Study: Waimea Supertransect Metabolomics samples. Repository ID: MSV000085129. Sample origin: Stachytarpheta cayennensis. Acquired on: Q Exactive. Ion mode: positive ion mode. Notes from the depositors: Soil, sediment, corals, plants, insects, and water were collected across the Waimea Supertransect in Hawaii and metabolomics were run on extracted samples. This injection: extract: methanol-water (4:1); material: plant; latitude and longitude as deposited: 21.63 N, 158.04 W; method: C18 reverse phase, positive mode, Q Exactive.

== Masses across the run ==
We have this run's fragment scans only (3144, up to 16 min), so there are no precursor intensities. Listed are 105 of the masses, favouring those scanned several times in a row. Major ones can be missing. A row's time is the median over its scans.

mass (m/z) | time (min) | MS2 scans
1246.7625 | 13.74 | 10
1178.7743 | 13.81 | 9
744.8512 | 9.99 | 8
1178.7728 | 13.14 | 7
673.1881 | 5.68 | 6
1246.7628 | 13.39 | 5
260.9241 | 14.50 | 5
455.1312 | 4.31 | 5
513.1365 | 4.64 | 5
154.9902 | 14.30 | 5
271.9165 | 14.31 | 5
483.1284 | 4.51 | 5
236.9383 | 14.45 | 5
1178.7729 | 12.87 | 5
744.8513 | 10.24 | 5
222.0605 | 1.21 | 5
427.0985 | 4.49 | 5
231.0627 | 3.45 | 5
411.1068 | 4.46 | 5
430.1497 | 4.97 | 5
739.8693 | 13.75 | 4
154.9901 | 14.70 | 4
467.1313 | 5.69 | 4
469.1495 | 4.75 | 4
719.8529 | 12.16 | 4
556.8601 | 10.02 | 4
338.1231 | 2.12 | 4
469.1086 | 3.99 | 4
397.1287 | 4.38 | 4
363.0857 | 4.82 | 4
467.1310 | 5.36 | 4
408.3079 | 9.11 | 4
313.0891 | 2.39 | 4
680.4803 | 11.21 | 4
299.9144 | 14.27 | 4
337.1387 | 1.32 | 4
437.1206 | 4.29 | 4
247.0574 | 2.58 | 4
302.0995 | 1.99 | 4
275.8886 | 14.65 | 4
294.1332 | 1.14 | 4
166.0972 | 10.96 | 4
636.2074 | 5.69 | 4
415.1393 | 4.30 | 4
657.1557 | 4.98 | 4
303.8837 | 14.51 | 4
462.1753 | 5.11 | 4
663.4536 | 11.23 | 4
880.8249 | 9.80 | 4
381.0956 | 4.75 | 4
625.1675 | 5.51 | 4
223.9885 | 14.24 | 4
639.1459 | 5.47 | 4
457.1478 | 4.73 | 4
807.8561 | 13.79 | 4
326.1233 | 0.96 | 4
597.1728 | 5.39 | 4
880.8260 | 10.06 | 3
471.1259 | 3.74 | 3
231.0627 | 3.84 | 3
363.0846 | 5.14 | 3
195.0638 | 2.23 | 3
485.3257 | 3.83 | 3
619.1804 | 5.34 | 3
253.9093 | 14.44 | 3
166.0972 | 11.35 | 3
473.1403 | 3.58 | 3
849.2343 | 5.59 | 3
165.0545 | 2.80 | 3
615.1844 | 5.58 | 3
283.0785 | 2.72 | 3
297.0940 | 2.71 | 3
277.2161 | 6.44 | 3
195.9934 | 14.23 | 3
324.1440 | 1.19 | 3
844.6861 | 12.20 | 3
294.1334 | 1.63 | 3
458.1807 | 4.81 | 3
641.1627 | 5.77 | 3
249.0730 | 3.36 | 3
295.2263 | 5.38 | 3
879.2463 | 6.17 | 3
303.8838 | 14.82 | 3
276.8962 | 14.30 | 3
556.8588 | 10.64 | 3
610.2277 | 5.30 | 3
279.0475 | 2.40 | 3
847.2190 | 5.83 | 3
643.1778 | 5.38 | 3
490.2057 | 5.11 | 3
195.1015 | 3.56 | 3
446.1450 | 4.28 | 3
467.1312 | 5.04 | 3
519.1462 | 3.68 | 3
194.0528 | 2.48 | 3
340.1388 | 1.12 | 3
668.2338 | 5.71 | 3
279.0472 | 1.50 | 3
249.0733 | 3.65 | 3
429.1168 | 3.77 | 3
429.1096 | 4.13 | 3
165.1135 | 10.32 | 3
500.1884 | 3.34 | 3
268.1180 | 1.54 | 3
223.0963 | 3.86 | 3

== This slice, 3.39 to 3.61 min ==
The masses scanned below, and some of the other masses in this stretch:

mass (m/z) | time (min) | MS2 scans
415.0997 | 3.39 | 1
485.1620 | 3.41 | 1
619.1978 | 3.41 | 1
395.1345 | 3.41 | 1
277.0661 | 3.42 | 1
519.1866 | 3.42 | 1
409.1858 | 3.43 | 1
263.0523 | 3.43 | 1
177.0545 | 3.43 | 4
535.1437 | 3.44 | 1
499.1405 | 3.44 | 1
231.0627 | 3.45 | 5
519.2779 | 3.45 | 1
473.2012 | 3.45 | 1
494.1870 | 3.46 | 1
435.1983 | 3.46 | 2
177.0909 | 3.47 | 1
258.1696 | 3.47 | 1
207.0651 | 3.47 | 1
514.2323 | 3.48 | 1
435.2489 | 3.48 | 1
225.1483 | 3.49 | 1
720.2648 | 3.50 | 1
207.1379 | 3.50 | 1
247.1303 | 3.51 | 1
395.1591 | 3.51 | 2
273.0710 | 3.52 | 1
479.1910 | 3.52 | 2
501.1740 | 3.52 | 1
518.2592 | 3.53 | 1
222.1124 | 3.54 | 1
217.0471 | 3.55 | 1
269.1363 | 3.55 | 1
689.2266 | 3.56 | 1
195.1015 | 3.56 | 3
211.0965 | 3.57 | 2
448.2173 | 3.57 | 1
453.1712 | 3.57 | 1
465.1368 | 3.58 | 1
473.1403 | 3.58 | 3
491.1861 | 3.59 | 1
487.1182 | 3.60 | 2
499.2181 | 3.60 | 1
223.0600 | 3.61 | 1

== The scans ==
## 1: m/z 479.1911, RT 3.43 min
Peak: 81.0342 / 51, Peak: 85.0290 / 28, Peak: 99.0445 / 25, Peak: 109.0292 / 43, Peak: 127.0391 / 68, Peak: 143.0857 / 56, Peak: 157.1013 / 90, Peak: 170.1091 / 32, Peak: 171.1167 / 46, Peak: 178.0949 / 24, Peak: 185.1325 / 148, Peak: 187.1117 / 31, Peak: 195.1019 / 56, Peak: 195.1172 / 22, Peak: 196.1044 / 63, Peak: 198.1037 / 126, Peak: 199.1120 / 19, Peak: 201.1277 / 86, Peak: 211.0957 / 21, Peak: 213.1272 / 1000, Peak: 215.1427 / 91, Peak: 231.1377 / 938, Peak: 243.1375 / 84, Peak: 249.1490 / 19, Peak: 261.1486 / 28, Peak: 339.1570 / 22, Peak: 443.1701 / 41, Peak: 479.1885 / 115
Peaks explained: 231.1377 C15H19O2+, 213.1272 C15H17O+. Composition C24H31O10+; not identified further.

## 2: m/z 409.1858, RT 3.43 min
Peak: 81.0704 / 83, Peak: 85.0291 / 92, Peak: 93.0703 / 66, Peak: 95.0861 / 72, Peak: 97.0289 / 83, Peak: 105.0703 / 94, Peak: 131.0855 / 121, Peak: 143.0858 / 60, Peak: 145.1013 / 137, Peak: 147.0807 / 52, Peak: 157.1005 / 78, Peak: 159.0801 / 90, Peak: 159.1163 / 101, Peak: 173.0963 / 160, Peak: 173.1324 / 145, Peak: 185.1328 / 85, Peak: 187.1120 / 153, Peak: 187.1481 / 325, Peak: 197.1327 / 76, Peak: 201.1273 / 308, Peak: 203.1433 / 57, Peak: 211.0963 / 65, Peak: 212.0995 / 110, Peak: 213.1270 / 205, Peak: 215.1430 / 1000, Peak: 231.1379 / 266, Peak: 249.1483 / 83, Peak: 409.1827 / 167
Assigned ions: 215.1430 C15H19O+, 187.1481 C14H19+. Composition C21H29O8+; not identified further.

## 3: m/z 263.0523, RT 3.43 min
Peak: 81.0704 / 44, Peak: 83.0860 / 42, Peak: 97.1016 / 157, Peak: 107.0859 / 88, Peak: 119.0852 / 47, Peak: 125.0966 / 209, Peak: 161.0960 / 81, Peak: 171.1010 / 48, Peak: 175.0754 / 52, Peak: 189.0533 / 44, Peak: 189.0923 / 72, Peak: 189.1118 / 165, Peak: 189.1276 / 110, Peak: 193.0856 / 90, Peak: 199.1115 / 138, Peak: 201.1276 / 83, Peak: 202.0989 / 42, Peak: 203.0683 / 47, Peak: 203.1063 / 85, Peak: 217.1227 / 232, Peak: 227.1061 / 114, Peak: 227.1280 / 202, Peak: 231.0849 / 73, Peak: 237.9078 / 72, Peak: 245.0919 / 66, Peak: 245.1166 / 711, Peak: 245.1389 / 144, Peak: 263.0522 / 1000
Best ion formula, uncertain: C11H12NaO6+. Another ion of the same compound would help confirm this.

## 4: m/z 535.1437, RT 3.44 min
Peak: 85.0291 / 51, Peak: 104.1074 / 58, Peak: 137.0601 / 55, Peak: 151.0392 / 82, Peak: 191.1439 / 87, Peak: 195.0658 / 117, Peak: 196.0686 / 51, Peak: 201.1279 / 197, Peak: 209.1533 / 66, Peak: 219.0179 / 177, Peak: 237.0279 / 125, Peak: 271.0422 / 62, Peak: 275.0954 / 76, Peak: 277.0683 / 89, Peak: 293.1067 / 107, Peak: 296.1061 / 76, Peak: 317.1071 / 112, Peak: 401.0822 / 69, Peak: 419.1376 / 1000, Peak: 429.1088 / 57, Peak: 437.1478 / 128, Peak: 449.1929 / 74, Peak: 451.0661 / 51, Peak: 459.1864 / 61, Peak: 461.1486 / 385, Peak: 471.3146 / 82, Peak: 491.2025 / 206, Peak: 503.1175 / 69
By mass alone: 137.0601 C8H9O2+, 104.1074 C5H14NO+, 85.0291 C4H5O2+.

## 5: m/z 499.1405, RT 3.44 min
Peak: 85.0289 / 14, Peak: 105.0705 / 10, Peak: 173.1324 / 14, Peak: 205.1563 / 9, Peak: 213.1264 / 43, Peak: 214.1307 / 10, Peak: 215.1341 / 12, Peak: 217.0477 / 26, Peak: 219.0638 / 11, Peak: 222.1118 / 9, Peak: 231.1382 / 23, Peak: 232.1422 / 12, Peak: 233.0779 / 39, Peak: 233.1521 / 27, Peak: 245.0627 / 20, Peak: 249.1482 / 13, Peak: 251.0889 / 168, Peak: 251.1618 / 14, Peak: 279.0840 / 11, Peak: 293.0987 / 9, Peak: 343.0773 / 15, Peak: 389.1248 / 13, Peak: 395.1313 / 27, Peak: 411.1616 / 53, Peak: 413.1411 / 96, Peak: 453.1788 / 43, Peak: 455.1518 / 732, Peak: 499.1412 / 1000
Fragment formulas: 455.1518 C19H28NaO11+, 413.1411 C17H26NaO10+, 251.0889 C11H16NaO5+. Likely formula C20H28O13 ([M+Na]+, ion C20H28NaO13+).

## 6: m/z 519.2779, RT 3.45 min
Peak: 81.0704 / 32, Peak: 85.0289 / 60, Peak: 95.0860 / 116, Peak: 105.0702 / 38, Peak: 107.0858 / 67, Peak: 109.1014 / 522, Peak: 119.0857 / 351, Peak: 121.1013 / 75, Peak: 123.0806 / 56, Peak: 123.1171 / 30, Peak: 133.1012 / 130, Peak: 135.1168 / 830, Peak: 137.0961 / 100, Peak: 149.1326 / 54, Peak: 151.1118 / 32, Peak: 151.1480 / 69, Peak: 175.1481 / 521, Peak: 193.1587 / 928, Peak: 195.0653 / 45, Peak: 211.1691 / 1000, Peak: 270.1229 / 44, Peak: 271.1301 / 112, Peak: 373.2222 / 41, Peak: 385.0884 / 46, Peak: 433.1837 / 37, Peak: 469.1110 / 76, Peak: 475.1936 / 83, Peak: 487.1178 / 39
Assigned product ions: 211.1691 C13H23O2+, 193.1587 C13H21O+. Likely formula C25H42O11 ([M+H]+, ion C25H43O11+). Likely class: Fatty Acyls.

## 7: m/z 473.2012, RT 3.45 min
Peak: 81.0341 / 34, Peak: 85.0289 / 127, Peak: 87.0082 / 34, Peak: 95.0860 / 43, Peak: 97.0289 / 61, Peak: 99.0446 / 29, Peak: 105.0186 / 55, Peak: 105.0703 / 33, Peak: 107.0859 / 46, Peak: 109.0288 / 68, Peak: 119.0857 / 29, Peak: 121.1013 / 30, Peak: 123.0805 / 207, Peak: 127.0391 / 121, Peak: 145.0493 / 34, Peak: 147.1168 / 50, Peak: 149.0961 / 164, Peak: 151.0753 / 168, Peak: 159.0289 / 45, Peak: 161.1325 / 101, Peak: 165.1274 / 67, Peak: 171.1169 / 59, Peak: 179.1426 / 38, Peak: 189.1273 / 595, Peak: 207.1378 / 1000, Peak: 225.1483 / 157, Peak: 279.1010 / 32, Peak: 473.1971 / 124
Assigned product ions: 207.1378 C13H19O2+, 189.1273 C13H17O+, 123.0805 C8H11O+. Likely formula C22H32O11 ([M+H]+, ion C22H33O11+).

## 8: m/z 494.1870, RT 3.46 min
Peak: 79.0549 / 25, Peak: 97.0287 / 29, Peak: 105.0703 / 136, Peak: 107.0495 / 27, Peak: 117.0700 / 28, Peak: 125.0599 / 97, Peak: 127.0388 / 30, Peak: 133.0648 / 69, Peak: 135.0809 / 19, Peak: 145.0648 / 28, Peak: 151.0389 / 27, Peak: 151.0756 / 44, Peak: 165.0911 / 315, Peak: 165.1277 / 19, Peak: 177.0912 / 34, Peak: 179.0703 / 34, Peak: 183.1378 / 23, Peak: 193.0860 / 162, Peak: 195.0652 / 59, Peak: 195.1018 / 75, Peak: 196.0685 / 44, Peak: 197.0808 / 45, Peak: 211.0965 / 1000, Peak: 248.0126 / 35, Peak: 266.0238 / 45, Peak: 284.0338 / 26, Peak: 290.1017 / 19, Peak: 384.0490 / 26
Appears at about the same time as scan 5, and the two masses fit one molecule, C20H28O13, as [M+Na]+ there and [M+NH4]+ here. So this ion is probably C20H32NO13+.

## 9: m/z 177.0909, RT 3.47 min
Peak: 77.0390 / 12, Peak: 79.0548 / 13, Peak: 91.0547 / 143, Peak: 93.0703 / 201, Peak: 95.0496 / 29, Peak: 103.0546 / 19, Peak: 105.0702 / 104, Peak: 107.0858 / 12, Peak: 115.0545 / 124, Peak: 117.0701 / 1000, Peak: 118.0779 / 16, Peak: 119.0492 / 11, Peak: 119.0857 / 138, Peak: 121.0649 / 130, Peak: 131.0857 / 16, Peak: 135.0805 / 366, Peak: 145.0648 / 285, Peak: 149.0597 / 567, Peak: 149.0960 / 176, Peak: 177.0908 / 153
Fragments: 149.0597 C9H9O2+, 145.0648 C10H9O+, 135.0805 C9H11O+, 117.0701 C9H9+. Composition C11H13O2+; not identified further.

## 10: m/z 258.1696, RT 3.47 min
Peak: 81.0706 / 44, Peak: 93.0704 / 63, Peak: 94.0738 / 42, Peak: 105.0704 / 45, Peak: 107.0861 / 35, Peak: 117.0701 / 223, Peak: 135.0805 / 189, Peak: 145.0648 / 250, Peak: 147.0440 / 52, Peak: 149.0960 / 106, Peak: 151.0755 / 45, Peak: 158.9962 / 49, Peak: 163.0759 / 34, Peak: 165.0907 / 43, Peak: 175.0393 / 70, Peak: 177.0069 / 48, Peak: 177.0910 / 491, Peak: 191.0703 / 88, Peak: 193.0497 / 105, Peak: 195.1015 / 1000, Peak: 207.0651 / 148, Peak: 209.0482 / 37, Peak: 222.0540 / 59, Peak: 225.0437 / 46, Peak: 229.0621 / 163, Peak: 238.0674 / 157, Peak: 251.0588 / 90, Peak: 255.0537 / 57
Assigned ions: 195.1015 C11H15O3+, 177.0910 C11H13O2+. Likely formula C13H20O4 ([M+NH4]+, ion C13H24NO4+).

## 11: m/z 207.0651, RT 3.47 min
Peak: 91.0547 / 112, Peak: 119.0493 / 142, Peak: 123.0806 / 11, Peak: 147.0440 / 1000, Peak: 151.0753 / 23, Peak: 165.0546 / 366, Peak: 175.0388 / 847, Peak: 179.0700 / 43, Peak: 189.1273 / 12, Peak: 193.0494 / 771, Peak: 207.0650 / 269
Assigned product ions: 193.0494 C10H9O4+, 175.0388 C10H7O3+, 147.0440 C9H7O2+. Composition C11H11O4+; not identified further.

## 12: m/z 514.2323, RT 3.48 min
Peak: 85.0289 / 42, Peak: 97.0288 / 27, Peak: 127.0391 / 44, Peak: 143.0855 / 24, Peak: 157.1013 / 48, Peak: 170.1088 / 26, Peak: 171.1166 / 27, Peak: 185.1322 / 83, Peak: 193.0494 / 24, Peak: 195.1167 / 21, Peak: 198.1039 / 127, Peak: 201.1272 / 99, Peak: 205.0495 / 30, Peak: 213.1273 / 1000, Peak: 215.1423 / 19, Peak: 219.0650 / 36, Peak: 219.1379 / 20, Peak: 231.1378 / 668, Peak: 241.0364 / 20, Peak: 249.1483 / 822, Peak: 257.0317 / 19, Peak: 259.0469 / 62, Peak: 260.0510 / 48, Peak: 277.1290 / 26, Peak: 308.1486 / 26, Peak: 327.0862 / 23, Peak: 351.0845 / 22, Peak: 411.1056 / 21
Not annotated.

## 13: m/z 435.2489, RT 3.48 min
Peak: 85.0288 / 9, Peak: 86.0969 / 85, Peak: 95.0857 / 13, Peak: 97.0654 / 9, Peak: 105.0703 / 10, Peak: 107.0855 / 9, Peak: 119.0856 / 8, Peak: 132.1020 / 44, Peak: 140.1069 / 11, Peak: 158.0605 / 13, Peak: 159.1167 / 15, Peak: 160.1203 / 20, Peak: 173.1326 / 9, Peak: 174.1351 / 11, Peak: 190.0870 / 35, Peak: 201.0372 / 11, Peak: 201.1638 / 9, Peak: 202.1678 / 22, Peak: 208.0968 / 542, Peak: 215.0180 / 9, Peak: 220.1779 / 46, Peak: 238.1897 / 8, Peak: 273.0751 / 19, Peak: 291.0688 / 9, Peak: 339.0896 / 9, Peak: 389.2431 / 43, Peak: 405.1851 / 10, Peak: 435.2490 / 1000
Best ion formula, uncertain: C23H35N2O6+. This scan alone may not settle the call.

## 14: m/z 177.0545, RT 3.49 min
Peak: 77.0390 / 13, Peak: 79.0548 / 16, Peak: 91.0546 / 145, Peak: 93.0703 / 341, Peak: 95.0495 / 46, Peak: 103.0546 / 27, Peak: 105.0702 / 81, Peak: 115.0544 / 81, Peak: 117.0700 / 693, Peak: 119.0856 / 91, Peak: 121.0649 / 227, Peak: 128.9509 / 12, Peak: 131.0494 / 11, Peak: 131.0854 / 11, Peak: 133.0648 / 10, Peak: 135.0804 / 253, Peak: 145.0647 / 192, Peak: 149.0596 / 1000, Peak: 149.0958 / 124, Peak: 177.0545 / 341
Fragments: 149.0596 C9H9O2+, 121.0649 C8H9O+, 93.0703 C7H9+, 91.0546 C7H7+. Composition C10H9O3+; not identified further.

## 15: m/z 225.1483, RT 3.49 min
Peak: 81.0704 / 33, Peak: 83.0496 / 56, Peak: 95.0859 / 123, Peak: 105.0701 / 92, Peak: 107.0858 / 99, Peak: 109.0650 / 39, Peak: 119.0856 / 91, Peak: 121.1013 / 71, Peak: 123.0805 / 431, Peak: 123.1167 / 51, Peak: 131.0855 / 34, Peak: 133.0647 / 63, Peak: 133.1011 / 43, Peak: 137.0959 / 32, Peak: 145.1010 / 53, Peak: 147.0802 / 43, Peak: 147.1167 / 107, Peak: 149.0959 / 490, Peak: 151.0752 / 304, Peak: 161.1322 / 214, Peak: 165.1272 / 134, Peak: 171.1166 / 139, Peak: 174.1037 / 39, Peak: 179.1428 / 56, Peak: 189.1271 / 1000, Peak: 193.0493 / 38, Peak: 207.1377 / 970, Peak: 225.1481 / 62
Fragment formulas: 207.1377 C13H19O2+, 189.1271 C13H17O+, 149.0959 C10H13O+. Composition C13H21O3+; not identified further.

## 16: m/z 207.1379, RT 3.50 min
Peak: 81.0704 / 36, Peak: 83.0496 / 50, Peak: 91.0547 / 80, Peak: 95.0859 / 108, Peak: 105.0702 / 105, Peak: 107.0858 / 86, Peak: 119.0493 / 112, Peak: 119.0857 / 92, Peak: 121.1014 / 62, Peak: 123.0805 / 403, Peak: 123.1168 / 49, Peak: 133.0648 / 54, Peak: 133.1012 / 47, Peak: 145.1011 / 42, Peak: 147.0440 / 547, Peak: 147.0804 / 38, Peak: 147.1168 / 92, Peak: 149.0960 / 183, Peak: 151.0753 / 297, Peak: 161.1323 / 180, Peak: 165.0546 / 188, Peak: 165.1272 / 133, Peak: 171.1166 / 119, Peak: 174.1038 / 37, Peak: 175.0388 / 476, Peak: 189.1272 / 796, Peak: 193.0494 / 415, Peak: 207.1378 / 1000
Assigned product ions: 189.1272 C13H17O+, 165.1272 C11H17O+, 161.1323 C12H17+, 151.0753 C9H11O2+, 149.0960 C10H13O+, 123.0805 C8H11O+. Composition C13H19O2+; not identified further.

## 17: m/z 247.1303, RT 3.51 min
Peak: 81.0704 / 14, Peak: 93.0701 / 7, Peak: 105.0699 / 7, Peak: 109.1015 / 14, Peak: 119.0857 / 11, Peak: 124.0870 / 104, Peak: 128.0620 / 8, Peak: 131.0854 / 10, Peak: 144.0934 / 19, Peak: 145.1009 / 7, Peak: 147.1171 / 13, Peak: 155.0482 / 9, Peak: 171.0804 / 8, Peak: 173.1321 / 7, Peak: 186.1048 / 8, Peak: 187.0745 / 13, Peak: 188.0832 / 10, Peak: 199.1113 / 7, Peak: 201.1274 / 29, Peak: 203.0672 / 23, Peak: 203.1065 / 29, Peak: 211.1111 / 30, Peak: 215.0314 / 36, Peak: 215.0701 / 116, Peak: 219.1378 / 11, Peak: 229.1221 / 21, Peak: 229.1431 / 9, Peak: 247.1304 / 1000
Composition C13H20NaO3+; not identified further. Another ion of the same compound would help confirm this.

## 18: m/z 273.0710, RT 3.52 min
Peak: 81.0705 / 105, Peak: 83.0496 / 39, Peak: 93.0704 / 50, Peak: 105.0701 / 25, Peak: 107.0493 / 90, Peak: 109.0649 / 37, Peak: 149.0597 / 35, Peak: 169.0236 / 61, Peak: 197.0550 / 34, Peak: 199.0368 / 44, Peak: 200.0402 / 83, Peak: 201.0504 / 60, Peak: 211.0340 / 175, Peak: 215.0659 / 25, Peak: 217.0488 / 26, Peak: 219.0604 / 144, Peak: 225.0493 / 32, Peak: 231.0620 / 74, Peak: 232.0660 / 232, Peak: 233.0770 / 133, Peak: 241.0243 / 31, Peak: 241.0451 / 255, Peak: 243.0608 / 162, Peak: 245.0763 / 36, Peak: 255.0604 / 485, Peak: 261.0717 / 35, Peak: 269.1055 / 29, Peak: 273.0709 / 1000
Losses from the precursor: H2O to 255.0604, CH2O to 243.0608, CH4O to 241.0451, C2H2O to 231.0620. By mass alone: 107.0493 C7H7O+, 105.0701 C8H9+, 93.0704 C7H9+, 83.0496 C5H7O+, 81.0705 C6H9+.

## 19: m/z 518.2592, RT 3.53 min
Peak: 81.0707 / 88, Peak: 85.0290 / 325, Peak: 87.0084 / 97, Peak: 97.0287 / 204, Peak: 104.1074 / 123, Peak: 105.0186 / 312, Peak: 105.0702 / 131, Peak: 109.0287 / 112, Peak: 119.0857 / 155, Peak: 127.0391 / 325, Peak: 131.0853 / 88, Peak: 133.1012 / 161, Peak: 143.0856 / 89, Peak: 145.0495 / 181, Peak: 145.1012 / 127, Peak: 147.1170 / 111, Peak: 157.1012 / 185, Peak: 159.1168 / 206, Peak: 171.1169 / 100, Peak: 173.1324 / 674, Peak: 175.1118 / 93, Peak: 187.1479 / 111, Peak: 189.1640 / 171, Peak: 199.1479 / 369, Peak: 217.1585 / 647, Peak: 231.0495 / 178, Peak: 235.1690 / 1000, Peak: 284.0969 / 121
Fragment formulas: 235.1690 C15H23O2+, 217.1585 C15H21O+, 173.1324 C13H17+. Composition C24H40NO11+; not identified further.

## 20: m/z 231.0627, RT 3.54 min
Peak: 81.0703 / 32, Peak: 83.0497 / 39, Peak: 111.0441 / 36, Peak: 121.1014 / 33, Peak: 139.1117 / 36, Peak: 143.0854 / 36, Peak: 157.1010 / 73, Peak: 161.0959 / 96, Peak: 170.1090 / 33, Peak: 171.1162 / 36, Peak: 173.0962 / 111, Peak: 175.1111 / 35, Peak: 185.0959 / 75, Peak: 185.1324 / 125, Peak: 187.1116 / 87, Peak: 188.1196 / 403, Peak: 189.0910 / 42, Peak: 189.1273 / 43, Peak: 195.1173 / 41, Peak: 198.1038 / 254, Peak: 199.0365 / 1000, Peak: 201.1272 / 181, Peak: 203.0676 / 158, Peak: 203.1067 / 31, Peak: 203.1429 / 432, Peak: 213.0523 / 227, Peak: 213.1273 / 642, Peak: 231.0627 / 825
Fragments: 213.0523 C11H10NaO3+, 199.0365 C10H8NaO3+. Likely formula C11H12O4 ([M+Na]+, ion C11H12NaO4+).

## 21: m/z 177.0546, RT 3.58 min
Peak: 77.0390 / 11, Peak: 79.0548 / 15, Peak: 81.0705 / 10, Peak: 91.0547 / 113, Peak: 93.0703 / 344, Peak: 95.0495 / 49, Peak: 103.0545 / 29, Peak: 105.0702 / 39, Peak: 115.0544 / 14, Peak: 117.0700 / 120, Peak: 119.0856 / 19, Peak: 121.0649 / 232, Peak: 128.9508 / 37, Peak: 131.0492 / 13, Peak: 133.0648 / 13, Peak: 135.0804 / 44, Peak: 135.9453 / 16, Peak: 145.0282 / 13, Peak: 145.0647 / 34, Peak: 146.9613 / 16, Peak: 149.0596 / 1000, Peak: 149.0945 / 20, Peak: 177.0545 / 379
Fragment formulas: 149.0596 C9H9O2+, 121.0649 C8H9O+, 93.0703 C7H9+, 91.0547 C7H7+. Composition C10H9O3+; not identified further.

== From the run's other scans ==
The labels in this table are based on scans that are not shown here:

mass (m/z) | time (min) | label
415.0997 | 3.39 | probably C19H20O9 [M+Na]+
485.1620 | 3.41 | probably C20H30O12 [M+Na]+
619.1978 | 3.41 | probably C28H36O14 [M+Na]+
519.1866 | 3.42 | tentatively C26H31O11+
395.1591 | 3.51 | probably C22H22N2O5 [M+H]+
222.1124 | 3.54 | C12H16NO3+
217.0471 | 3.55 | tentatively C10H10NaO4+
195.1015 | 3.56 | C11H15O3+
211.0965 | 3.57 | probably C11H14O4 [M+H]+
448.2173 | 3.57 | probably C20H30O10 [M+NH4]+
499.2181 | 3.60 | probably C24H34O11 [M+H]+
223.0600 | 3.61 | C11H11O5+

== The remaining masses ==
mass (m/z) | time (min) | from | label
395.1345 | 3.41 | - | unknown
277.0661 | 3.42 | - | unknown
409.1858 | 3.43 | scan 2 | C21H29O8+
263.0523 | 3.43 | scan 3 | tentatively C11H12NaO6+
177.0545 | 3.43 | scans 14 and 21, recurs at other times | C10H9O3+ (perhaps background, or a peak's tail)
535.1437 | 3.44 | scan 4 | unknown
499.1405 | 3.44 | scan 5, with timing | probably [M+Na]+ of the molecule that gives 494.1870 (C20H28O13)
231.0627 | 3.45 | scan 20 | probably C11H12O4 [M+Na]+
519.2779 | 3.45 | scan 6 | probably C25H42O11 [M+H]+
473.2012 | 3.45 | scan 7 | probably C22H32O11 [M+H]+
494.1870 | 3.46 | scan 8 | probably C20H28O13 [M+NH4]+
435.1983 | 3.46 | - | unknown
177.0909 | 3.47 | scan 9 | C11H13O2+
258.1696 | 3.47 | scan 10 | probably C13H20O4 [M+NH4]+
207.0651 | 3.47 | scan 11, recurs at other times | C11H11O4+ (perhaps background, or a peak's tail)
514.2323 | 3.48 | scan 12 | unknown
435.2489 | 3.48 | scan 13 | tentatively C23H35N2O6+
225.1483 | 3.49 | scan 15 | C13H21O3+
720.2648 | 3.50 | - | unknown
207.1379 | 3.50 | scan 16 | C13H19O2+
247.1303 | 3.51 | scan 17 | probably C13H20NaO3+
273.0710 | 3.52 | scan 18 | unknown
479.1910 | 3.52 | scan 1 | C24H31O10+
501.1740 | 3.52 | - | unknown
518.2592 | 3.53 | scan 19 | C24H40NO11+
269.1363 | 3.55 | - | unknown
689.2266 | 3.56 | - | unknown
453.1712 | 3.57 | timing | probably [M+Na]+ of the molecule that gives 448.2173 (C20H30O10)
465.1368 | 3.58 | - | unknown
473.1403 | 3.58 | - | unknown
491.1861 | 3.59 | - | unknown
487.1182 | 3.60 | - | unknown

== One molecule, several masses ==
- At 3.46 min, 2 masses probably come from one molecule, C20H28O13: 494.1870 [M+NH4]+ and 499.1405 [M+Na]+.
- At 3.57 min, 2 masses probably come from one molecule, C20H30O10: 448.2173 [M+NH4]+ and 453.1712 [M+Na]+.